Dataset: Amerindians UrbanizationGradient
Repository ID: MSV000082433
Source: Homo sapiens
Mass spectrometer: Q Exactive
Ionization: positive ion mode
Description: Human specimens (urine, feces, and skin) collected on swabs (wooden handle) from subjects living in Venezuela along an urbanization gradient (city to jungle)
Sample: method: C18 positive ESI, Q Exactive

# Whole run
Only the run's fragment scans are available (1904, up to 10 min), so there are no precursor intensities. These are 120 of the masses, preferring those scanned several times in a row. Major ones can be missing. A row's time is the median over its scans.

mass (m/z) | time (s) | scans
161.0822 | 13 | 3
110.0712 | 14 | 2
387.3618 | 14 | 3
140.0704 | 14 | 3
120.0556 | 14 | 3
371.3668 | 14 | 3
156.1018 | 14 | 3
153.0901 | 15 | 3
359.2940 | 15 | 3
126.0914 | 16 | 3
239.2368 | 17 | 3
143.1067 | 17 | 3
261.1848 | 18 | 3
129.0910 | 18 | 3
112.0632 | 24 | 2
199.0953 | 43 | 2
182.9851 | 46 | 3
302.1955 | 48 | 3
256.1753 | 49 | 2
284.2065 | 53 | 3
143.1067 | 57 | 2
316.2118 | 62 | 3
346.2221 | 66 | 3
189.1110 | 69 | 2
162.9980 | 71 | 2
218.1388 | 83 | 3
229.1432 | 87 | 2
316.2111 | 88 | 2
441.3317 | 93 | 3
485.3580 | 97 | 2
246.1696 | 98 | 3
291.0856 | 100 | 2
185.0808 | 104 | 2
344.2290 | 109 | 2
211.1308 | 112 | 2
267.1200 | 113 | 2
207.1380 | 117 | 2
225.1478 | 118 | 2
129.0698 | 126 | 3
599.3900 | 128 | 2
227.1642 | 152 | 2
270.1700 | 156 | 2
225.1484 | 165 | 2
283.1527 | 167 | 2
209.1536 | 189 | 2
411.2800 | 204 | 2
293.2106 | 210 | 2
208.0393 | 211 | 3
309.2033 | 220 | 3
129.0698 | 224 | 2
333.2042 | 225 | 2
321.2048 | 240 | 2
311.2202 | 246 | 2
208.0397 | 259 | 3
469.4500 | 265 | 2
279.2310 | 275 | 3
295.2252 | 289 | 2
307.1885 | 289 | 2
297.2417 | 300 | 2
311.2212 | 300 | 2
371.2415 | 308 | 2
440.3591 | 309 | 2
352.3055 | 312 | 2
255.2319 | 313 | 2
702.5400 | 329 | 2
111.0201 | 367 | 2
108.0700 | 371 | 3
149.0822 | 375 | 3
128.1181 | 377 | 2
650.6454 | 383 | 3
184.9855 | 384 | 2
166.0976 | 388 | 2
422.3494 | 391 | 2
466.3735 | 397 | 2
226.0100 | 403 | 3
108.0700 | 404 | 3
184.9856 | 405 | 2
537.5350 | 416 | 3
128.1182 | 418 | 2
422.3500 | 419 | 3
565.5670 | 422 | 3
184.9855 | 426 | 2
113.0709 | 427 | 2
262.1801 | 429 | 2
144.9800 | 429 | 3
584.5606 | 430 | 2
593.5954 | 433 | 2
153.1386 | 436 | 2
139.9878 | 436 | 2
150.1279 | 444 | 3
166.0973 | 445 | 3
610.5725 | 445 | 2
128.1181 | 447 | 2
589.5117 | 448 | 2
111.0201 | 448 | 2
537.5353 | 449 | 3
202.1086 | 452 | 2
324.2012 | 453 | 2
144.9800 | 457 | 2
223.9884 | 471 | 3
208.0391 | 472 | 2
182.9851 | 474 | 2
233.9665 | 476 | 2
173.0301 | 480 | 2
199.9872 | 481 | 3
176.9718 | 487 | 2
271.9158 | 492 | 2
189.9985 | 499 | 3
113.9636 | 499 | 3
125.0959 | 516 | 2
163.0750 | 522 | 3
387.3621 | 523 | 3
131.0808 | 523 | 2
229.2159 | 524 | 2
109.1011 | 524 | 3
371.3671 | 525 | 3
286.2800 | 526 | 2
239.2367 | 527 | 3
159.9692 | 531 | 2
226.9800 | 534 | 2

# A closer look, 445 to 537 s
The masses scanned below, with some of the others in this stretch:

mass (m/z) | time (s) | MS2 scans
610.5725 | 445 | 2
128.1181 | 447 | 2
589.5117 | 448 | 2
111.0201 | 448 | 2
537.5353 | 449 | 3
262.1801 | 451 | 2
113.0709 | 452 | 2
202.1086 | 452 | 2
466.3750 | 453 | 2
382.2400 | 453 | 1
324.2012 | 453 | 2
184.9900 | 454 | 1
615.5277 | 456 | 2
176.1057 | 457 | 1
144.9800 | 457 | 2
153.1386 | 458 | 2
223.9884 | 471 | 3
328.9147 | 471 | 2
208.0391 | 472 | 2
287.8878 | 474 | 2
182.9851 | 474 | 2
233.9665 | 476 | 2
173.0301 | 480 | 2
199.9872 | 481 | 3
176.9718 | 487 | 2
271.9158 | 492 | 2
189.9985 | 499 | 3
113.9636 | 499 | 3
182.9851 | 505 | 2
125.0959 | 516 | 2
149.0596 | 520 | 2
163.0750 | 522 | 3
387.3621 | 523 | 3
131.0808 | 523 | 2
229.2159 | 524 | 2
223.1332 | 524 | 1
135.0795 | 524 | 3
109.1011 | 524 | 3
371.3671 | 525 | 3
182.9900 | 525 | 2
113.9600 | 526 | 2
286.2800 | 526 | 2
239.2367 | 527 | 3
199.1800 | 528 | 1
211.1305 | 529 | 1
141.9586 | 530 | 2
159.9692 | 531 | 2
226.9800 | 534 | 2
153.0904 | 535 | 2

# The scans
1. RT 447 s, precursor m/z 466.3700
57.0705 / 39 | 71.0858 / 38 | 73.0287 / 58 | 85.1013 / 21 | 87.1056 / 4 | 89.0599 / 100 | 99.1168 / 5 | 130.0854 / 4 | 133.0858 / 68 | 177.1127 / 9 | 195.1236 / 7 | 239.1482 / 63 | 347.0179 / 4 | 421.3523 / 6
Fragments with one fitting formula: 89.0599 C4H9O2+, 85.1013 C6H13+, 73.0287 C3H5O2+, 71.0858 C5H11+, 57.0705 C4H9+. Often a marker: 89.0599 (polyethylene glycol unit); isomers are possible. Formula candidates: C24H52NO7+, score 0.31. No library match.

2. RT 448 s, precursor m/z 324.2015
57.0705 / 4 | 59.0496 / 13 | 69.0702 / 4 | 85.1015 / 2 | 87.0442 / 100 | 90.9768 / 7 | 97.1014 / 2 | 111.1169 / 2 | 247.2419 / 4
C14H30NO7+; most likely C14H26O7 as [M+NH4]+. No structure assigned. (p = 0.73).
Peaks:
87.0442 C4H7O2+
59.0496 C3H7O+
57.0705 C4H9+

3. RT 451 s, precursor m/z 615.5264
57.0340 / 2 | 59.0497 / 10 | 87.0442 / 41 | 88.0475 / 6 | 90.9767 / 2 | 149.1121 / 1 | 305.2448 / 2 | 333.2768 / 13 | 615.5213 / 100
Fragments with one fitting formula: 87.0442 C4H7O2+, 59.0497 C3H7O+. Formula candidates: C35H71N2O6+, score 0.18. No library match.

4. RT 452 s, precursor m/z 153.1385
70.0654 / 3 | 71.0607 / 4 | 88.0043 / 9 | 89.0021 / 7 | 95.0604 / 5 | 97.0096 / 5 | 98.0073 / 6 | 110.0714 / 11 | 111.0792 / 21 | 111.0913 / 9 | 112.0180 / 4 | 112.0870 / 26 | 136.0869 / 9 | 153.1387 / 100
Composition C9H17N2+; not identified further. This scan alone may not settle the call.

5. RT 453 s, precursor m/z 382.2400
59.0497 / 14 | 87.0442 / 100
C17H36NO8+; most likely C17H32O8 as [M+NH4]+. No structure assigned. This scan alone may not settle the call. (p = 0.74).
Peaks:
87.0442 C4H7O2+
59.0497 C3H7O+

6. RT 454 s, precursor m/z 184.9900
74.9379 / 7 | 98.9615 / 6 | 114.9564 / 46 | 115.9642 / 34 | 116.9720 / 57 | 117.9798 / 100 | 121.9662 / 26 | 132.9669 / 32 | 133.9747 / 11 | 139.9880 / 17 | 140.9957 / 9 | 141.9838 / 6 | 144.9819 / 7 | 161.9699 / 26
Likely inorganic or metal-containing ion. (p = 0.80)

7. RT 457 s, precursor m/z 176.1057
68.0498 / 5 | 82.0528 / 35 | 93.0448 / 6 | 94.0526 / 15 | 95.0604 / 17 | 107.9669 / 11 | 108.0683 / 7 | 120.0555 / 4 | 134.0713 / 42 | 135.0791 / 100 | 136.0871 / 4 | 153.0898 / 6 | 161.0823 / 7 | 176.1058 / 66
Formula: undetermined. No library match.

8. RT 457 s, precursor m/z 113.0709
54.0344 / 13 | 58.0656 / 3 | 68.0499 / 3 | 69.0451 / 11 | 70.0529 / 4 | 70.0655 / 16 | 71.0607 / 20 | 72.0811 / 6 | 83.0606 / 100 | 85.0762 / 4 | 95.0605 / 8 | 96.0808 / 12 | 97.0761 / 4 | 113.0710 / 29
C5H9N2O+; most likely C5H8N2O as [M+H]+. No structure assigned. (p = 0.78).
Peaks:
113.0710 precursor
95.0605 C5H7N2+ (H2O lost)
83.0606 C4H7N2+ (CH2O lost)
71.0607 C3H7N2+ (C2H2O lost)
70.0655 C4H8N+ (HNCO lost)
69.0451 C3H5N2+ (C2H4O lost)
54.0344 C3H4N+ (C2H5NO lost)

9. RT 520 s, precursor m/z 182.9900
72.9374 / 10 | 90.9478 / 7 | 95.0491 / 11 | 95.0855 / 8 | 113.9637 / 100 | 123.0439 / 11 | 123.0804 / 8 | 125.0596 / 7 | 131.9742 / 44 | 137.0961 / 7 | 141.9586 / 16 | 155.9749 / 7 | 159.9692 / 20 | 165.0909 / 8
Likely inorganic or metal-containing ion. This scan alone may not settle the call. (p = 0.78)

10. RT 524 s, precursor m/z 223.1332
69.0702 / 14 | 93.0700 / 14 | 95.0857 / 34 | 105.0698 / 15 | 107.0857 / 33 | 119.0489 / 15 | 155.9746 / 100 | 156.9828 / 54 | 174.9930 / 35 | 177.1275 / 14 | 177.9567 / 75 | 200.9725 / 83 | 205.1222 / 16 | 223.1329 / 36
Composition C13H19O3+; not identified further. This scan alone may not settle the call. Much of the strong signal is not assigned to this ion.

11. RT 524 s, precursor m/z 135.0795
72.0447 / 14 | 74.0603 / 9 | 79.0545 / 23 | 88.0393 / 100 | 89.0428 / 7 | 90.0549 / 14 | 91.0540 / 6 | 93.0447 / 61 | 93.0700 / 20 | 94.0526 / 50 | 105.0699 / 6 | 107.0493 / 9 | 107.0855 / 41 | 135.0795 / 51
Best ion formula, uncertain: C9H11O+. The call may need more than this one scan. Much of the strong signal is not assigned to this ion.

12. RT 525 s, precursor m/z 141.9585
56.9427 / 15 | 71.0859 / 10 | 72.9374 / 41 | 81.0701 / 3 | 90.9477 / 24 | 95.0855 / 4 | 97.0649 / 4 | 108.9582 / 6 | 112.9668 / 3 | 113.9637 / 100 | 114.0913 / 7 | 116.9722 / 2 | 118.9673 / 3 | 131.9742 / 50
Likely inorganic or metal-containing ion. (p = 0.80)

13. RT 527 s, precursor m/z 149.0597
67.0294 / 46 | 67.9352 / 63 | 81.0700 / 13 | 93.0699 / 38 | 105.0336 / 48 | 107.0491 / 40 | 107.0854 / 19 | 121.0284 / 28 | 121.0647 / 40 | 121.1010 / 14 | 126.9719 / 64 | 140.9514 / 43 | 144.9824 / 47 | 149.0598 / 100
Composition C9H9O2+; not identified further.

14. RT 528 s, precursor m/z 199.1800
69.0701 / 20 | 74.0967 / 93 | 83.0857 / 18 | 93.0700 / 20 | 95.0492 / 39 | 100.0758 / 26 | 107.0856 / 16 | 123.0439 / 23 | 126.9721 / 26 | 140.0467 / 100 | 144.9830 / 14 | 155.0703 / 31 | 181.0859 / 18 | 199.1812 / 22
C11H23N2O+; most likely C11H22N2O as [M+H]+. No structure assigned.

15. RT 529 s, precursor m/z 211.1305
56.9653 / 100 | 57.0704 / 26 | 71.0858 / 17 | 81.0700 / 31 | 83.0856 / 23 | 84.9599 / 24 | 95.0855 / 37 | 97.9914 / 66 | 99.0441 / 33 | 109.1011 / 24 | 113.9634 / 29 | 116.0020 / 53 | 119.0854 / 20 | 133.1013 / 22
Best ion formula, uncertain: C10H20NaO3+. The call may need more than this one scan. Much of the strong signal is not assigned to this ion.

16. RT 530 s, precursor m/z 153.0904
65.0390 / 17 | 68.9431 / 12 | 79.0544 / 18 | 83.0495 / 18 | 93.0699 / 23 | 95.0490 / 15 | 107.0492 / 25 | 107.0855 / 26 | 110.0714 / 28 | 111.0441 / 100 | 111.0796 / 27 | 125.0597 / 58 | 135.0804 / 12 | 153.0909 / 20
Best ion formula, uncertain: C9H13O2+. (p = 0.78).
Peaks:
153.0909 precursor
135.0804 C9H11O+ (H2O lost)
125.0597 C7H9O2+ (C2H4 lost)
111.0796 C7H11O+ (C2H2O lost)
111.0441 C6H7O2+ (C3H6 lost)
107.0855 C8H11+ (CH2O2 lost)
107.0492 C7H7O+ (C2H6O lost)
95.0490 C6H7O+ (C3H6O lost)
93.0699 C7H9+ (C2H4O2 lost)
83.0495 C5H7O+ (C4H6O lost)
79.0544 C6H7+ (C3H6O2 lost)
65.0390 C5H5+ (C4H8O2 lost)

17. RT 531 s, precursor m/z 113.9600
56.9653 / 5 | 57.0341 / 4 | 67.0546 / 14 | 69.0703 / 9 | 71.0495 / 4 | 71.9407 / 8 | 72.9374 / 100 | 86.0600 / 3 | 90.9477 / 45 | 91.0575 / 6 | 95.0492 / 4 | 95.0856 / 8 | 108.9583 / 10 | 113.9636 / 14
Likely inorganic or metal-containing ion. This scan alone may not settle the call. (p = 0.65)

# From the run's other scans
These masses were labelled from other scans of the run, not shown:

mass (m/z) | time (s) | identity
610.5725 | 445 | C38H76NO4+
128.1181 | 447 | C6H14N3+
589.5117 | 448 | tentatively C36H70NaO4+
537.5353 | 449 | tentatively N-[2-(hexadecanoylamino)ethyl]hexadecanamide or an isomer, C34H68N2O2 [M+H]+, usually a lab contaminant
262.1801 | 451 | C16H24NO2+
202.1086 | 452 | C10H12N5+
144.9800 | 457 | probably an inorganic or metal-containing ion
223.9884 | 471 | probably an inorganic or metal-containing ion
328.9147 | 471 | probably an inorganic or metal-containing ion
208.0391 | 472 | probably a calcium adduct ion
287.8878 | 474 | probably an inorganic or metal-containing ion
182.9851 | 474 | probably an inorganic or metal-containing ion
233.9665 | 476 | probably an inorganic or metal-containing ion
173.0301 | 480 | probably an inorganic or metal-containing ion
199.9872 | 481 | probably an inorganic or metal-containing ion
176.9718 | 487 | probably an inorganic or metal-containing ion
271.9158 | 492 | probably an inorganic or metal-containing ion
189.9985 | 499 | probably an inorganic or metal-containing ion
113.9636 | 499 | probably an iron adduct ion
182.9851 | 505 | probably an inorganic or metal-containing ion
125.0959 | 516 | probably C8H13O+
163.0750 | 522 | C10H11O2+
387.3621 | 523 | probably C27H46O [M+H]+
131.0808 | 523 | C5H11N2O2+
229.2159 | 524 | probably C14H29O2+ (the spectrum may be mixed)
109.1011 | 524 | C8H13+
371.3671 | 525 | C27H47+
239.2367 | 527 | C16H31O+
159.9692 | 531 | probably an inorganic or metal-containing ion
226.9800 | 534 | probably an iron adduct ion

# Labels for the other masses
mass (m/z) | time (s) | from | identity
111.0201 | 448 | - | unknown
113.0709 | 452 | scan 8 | probably C5H8N2O [M+H]+
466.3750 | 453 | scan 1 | unknown
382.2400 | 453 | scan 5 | probably C17H32O8 [M+NH4]+
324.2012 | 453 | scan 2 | probably C14H26O7 [M+NH4]+
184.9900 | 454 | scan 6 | probably an inorganic or metal-containing ion
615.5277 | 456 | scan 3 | unknown
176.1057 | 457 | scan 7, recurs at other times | unknown (perhaps background, or a peak's tail)
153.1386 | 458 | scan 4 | probably C9H17N2+
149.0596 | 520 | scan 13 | probably C9H9O2+
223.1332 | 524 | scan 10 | probably C13H19O3+ (the spectrum may be mixed)
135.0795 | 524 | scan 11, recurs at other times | tentatively C9H11O+ (the spectrum may be mixed) (perhaps background, or a peak's tail)
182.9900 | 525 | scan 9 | probably an inorganic or metal-containing ion
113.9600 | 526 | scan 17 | probably an inorganic or metal-containing ion
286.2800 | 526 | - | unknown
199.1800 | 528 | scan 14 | probably C11H22N2O [M+H]+
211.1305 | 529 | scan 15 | tentatively C10H20NaO3+ (the spectrum may be mixed)
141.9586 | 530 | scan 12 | probably an inorganic or metal-containing ion
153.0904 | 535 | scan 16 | tentatively C9H13O2+